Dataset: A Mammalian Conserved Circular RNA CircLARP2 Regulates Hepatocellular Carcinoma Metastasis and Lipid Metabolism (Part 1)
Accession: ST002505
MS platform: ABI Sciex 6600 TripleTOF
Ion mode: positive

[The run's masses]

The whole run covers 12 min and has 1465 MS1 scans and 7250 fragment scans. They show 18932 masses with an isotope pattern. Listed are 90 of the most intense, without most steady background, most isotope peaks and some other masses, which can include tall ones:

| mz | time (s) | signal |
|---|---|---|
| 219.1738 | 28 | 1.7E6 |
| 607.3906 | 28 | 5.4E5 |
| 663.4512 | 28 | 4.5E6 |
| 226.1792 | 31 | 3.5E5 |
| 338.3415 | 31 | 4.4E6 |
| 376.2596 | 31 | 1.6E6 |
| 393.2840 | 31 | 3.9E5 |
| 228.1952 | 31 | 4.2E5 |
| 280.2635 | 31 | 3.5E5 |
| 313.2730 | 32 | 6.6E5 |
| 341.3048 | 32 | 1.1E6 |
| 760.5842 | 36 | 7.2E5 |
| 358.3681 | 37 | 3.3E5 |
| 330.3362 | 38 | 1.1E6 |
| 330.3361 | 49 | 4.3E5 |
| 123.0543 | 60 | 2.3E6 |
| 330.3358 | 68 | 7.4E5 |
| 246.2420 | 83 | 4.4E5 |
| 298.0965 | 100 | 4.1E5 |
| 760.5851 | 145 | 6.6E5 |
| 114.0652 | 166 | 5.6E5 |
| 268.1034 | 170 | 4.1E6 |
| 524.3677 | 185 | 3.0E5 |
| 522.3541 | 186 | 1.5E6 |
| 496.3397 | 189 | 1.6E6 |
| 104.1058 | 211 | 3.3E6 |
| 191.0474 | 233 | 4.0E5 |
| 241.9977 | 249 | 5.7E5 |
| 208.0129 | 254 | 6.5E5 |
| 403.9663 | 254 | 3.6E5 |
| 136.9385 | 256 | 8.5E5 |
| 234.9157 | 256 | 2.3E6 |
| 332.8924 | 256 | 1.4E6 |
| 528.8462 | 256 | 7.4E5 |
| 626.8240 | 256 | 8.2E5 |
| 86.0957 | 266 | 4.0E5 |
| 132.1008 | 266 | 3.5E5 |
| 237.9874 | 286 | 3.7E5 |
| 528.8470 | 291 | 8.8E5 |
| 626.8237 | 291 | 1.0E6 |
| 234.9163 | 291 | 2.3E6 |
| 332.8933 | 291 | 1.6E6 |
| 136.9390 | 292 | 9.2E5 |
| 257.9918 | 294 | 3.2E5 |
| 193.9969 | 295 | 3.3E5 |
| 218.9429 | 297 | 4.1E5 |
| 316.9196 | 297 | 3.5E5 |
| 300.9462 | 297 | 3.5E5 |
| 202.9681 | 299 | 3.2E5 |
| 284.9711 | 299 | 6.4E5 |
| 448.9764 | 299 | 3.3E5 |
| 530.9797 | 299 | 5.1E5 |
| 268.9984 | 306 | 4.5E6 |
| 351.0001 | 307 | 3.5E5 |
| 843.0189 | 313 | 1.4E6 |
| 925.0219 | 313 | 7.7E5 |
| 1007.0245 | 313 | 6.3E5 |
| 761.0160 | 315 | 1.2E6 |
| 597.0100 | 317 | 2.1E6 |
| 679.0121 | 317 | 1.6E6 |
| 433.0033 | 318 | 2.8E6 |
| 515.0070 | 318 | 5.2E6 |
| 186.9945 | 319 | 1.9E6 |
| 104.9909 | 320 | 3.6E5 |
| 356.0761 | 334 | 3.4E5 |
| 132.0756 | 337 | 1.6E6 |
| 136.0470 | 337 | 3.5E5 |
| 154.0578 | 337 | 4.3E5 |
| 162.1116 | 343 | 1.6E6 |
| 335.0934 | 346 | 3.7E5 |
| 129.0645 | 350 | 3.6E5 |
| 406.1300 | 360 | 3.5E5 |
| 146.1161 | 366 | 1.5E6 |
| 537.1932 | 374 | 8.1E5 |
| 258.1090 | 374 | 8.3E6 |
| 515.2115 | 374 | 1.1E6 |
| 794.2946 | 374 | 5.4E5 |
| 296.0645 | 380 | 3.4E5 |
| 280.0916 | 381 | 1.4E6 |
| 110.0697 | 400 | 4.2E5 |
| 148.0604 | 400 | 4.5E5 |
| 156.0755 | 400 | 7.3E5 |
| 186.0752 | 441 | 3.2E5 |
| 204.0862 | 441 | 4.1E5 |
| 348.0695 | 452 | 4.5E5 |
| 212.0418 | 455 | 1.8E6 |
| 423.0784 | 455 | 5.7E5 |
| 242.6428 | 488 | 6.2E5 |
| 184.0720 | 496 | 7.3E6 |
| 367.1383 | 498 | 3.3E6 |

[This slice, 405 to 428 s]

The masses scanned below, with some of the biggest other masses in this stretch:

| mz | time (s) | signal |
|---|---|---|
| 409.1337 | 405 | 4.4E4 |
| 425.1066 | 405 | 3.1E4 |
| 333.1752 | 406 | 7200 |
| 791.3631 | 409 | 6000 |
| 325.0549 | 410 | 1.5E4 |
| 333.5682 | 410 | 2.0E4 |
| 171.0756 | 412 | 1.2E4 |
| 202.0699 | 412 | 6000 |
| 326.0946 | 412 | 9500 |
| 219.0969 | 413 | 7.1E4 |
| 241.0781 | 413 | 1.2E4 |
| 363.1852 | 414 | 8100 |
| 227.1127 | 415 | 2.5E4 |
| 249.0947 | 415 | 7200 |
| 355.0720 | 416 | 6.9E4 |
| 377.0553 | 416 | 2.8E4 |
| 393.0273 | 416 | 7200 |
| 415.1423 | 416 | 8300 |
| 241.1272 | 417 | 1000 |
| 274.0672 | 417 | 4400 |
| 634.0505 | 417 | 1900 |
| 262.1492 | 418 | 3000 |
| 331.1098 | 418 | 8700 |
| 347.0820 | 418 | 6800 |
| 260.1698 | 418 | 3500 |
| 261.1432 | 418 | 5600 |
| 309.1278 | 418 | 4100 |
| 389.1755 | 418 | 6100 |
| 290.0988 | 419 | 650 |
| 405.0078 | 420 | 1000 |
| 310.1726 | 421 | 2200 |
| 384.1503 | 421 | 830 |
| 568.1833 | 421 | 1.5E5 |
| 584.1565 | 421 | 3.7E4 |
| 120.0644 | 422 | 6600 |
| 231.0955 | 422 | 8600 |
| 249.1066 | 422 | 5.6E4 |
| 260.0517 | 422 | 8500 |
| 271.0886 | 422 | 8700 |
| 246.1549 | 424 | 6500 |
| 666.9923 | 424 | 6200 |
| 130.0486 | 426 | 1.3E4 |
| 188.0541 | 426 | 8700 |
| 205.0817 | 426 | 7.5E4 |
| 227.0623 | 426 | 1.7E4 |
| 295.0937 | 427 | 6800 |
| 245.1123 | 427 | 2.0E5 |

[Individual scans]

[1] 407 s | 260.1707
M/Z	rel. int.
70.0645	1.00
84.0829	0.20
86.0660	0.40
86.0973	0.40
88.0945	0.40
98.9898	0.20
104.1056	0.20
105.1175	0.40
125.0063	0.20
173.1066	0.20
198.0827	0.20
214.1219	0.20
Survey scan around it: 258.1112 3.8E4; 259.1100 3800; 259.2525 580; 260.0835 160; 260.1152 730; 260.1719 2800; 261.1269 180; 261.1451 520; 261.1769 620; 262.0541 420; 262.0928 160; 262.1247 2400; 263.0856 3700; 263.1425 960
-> Low-mass fragments fit 104.1056 C5H14NO+, 86.0973 C5H12N+, 70.0645 C4H8N+.

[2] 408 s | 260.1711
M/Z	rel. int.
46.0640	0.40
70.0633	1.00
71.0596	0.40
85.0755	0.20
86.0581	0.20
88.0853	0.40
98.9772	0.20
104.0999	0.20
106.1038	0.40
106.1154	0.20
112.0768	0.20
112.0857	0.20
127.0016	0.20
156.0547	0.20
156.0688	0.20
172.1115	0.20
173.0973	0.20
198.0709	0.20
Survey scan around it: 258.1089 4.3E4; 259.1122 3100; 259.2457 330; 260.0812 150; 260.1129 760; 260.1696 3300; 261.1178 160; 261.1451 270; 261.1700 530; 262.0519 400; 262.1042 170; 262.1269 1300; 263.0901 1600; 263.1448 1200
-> Low-mass fragments fit 112.0768 C6H10NO+, 88.0853 C3H10N3+, 85.0755 C4H9N2+, 71.0596 C3H7N2+, 46.0640 C2H8N+.

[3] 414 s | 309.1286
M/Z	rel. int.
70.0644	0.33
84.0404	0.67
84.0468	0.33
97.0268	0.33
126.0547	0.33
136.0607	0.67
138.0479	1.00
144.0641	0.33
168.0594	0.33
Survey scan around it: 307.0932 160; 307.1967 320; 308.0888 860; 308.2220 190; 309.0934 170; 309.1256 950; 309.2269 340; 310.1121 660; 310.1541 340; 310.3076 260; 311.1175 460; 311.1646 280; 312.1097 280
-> Ion formula probably C11H21N2O8+. A better scan would help confirm this. The spectrum may be mixed.

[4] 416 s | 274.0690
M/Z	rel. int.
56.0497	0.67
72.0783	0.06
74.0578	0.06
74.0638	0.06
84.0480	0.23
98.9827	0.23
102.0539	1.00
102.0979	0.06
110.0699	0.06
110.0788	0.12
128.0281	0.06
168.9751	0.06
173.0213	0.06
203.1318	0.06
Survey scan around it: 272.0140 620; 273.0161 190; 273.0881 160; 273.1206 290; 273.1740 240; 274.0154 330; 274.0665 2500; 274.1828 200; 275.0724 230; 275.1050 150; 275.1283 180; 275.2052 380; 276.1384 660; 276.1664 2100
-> Ion formula probably C7H17NO8P+. Estimated probability 0.65.
Fragment ions:
  m/z 56.0497 C3H6N+
  m/z 98.9827 H4O4P+
  m/z 102.0539 C4H8NO2+
  m/z 173.0213 C3H10O6P+
Ranked candidates for C7H16NO8P [M+H]+:
  CC(OP(=O)(O)OCC(O)CO)C(N)C(=O)O (in silico), p=0.17
  not listed, p=0.83

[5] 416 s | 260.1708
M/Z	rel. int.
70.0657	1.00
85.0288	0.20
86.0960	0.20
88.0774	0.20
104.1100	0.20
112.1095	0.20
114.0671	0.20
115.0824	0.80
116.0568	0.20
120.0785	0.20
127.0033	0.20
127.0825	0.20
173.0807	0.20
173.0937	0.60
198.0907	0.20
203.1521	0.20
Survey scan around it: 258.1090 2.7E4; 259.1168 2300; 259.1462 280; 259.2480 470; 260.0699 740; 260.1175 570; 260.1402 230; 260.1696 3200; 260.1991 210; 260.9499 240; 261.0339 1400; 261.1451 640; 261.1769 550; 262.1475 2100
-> Low-mass fragments fit 86.0960 C5H12N+, 70.0657 C4H8N+.

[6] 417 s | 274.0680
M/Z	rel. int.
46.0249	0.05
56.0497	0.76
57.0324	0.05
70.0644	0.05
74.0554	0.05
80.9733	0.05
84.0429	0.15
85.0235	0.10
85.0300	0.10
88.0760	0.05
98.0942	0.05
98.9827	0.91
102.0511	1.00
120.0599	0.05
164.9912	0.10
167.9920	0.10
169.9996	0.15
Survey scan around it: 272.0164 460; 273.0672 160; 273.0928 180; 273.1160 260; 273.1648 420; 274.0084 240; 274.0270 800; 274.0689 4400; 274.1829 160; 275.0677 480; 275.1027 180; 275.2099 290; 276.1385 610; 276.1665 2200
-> Low-mass fragments fit 88.0760 C4H10NO+, 70.0644 C4H8N+, 57.0324 C3H5O+, 56.0497 C3H6N+.

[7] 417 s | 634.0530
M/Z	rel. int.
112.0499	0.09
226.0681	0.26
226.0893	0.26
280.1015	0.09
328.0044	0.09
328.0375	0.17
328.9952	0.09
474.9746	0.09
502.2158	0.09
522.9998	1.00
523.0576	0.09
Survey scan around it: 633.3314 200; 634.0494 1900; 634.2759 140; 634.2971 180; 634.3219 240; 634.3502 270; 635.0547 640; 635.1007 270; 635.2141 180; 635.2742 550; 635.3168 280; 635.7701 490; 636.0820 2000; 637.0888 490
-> Ion formula probably C18H23N5NaO15P2+. Another ion of the same compound would help confirm this. Estimated probability 0.71.
Fragment ions:
  m/z 112.0499 C4H6N3O+

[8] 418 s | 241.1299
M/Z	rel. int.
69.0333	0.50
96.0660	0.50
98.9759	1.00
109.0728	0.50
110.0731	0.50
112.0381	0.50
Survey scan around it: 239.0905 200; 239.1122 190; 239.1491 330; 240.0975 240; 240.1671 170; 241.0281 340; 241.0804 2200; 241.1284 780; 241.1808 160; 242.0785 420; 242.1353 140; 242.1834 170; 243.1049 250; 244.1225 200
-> Ion formula probably C10H17N4O3+. Estimated probability 0.84. Class: Carboxylic acids and derivatives. A better scan would help confirm this. The spectrum may be mixed.
Fragment ions:
  m/z 69.0333 C4H5O+
  m/z 112.0381 C5H6NO2+

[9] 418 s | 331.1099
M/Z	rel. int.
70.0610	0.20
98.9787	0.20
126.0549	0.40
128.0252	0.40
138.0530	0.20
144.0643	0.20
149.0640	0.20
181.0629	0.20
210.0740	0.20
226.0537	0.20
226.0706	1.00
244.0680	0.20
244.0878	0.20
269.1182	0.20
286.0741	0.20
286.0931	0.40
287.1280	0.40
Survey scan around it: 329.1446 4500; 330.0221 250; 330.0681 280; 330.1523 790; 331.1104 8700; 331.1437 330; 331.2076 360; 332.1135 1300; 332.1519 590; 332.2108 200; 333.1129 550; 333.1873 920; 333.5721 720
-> Comes out with scan 3, and together they fit one molecule, C11H20N2O8, as [M+H]+ there and [M+Na]+ here. The ion is then C11H20N2NaO8+.
Fragment ions:
  m/z 126.0549 C6H8NO2+
  m/z 138.0530 C5H9NNaO2+
  m/z 226.0537 C6H12NO8+
  m/z 226.0706 C10H12NO5+

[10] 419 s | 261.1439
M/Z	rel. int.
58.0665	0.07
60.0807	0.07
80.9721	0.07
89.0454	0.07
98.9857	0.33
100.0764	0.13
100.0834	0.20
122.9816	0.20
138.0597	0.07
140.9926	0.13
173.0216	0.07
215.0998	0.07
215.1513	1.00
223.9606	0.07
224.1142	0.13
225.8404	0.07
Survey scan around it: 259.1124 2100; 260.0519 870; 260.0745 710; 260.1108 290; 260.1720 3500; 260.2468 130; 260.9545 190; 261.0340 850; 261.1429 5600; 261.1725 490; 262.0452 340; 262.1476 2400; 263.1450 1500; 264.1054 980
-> Low-mass fragments fit 60.0807 C3H10N+, 58.0665 C3H8N+.

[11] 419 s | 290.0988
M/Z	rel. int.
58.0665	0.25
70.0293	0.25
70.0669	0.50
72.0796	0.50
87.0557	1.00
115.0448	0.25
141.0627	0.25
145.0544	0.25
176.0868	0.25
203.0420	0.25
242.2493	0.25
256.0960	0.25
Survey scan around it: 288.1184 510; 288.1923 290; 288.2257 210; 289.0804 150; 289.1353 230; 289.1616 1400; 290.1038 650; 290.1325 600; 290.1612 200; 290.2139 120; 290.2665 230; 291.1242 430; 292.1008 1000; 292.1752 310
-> Low-mass fragments fit 87.0557 C3H7N2O+, 72.0796 C4H10N+, 70.0293 C3H4NO+, 58.0665 C3H8N+.

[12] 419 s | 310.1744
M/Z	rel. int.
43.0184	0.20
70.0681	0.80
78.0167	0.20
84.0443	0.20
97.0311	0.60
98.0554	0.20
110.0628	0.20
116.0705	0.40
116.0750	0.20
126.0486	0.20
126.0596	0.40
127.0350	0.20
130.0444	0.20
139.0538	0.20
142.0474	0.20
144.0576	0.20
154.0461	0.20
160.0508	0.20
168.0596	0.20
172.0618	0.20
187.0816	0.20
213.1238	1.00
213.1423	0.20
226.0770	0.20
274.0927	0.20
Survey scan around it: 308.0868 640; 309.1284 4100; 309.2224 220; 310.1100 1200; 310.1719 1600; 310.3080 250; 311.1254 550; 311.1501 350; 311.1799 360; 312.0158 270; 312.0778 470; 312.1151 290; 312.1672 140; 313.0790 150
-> Ion formula probably C15H24N3O4+. This spectrum alone may not be enough to confirm it. Much of the strong signal is not assigned to this ion. The spectrum may be mixed.

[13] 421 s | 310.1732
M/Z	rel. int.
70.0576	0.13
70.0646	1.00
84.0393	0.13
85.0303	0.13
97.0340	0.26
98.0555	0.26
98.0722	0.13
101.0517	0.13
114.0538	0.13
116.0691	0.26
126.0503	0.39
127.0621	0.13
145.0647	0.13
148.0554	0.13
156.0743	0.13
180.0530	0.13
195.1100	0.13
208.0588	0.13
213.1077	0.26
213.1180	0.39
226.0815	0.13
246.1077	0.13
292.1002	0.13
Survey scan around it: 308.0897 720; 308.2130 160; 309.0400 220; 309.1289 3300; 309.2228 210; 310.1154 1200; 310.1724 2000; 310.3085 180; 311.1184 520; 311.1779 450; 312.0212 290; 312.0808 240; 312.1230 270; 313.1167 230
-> Ion formula probably C15H24N3O4+. This spectrum alone may not be enough to confirm it. Estimated probability 0.59.
Fragment ions:
  m/z 70.0646 C4H8N+
  m/z 114.0538 C5H8NO2+
  m/z 116.0691 C5H10NO2+
  m/z 145.0647 C10H9O+
  m/z 208.0588 C10H10NO4+
  m/z 226.0815 C9H12N3O4+ (loss of C6H12)
Ranked candidates for C15H23N3O4 [M+H]+:
  Pro-Pro-Pro, O=C(O)C1CCCN1C(=O)C1CCCN1C(=O)C1CCCN1, p=0.39
  not listed, p=0.61

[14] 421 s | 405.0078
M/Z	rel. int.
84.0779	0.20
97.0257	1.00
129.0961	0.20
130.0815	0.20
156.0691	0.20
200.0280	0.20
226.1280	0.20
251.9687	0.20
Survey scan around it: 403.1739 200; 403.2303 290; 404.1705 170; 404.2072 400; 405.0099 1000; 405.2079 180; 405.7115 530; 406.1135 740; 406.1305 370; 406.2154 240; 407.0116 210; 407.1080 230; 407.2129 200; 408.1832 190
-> Ion formula probably C9H15N2O12P2+. Much of the strong signal is not assigned to this ion.

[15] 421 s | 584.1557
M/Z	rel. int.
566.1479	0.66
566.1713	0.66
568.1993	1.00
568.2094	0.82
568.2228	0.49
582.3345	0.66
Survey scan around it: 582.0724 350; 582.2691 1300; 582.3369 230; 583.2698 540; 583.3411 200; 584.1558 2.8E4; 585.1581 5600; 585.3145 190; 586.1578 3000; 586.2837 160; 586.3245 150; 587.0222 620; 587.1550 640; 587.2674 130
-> Ion formula probably C20H35KNO16+. Another ion of the same compound would help confirm this.

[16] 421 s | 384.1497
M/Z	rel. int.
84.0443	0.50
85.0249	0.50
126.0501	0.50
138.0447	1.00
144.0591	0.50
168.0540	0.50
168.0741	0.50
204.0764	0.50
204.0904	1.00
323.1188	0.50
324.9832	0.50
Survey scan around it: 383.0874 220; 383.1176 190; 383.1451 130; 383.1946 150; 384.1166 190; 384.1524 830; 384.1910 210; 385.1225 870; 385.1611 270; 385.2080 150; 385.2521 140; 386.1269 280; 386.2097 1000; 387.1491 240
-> Composition C14H26NO11+; not identified further. A better scan would help confirm this. Much of the strong signal is not assigned to this ion. The spectrum may be mixed.

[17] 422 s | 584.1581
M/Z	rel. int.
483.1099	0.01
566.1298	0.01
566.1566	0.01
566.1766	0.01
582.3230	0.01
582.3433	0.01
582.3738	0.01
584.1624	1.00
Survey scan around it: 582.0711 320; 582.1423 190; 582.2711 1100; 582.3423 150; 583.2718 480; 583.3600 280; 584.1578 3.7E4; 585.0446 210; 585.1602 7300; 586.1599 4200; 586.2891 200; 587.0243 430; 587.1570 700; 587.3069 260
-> Ion formula probably C20H35KNO16+. Another ion of the same compound would help confirm this.

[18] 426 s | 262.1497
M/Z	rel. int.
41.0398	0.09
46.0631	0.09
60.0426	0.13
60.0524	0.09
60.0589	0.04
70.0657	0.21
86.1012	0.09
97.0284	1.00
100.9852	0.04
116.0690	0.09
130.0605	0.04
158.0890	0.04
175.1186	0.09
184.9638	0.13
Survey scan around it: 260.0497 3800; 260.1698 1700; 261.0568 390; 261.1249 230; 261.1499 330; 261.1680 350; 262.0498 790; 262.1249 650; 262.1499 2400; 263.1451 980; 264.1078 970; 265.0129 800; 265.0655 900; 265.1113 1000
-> Low-mass fragments fit 116.0690 C5H10NO2+, 70.0657 C4H8N+, 41.0398 C3H5+.

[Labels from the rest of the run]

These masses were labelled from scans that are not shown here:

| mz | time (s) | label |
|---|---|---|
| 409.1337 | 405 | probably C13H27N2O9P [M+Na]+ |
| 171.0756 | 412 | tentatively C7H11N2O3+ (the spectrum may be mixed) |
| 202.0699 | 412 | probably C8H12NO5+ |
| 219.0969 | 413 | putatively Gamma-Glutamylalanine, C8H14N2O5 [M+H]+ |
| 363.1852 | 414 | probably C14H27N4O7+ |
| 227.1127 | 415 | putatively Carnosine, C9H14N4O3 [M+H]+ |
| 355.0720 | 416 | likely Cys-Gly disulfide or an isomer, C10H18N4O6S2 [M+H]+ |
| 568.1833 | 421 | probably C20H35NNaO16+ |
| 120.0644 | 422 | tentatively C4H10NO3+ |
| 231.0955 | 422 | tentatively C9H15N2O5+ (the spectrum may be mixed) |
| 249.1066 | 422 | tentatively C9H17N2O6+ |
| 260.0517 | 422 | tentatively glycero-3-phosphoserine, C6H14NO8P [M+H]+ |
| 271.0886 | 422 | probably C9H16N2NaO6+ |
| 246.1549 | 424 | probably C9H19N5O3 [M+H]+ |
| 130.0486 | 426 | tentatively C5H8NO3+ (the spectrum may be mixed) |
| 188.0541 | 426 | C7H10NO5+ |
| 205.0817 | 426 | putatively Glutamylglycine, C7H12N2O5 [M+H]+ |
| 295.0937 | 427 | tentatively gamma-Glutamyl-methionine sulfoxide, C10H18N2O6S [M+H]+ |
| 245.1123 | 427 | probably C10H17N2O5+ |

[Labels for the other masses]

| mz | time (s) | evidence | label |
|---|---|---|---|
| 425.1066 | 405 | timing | probably [M+K]+ of the molecule that gives 409.1337 (C13H27N2O9P) |
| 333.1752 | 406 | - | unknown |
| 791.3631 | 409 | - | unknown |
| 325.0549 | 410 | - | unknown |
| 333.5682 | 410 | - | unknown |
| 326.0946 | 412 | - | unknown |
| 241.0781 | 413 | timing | probably [M+Na]+ of the molecule that gives 219.0969 (putatively Gamma-Glutamylalanine) |
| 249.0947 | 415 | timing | probably [M+Na]+ of the molecule that gives 227.1127 (putatively Carnosine) |
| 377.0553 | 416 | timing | probably [M+Na]+ of the molecule that gives 355.0720 (likely Cys-Gly disulfide or an isomer) |
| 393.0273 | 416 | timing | probably [M+K]+ of the molecule that gives 355.0720 (likely Cys-Gly disulfide or an isomer) |
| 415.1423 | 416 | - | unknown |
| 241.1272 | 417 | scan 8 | tentatively C10H17N4O3+ (the spectrum may be mixed) |
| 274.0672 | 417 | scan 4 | tentatively C7H17NO8P+ |
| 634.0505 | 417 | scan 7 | tentatively C18H23N5NaO15P2+ |
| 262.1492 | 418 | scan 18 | unknown |
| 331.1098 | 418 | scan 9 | tentatively C11H20N2NaO8+, which with 309.1278 and 347.0820 fits [M+Na]+ of C11H20N2O8 |
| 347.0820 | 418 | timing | probably [M+K]+ of the molecule that gives 331.1098 (tentatively C11H20N2O8) |
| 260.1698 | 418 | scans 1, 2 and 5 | unknown |
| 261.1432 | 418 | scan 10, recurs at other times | unknown (perhaps background, or a peak's tail) |
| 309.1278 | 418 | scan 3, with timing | probably [M+H]+ of the molecule that gives 331.1098 (tentatively C11H20N2O8) |
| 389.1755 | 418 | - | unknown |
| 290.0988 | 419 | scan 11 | unknown |
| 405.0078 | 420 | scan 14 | tentatively C9H15N2O12P2+ (the spectrum may be mixed) |
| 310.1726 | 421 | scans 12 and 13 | tentatively C15H24N3O4+ (the spectrum may be mixed) |
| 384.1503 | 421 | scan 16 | probably C14H26NO11+ (the spectrum may be mixed) |
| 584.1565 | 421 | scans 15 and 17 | tentatively C20H35KNO16+ |
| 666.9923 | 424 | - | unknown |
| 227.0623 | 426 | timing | probably [M+Na]+ of the molecule that gives 205.0817 (putatively Glutamylglycine) |

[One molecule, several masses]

- At 405 s, 2 masses probably come from one molecule, C13H27N2O9P: 409.1337 [M+Na]+ and 425.1066 [M+K]+.
- At 413 s, 2 masses probably come from one molecule, putatively Gamma-Glutamylalanine (C8H14N2O5): 219.0969 [M+H]+ and 241.0781 [M+Na]+.
- At 415 s, 2 masses probably come from one molecule, putatively Carnosine (C9H14N4O3): 227.1127 [M+H]+ and 249.0947 [M+Na]+.
- At 416 s, 3 masses probably come from one molecule, likely Cys-Gly disulfide or an isomer (C10H18N4O6S2): 355.0720 [M+H]+, 377.0553 [M+Na]+ and 393.0273 [M+K]+.
- At 418 s, 3 masses probably come from one molecule, C11H20N2O8: 331.1098 [M+Na]+, 309.1278 [M+H]+ and 347.0820 [M+K]+.
- At 426 s, 2 masses probably come from one molecule, putatively Glutamylglycine (C7H12N2O5): 205.0817 [M+H]+ and 227.0623 [M+Na]+.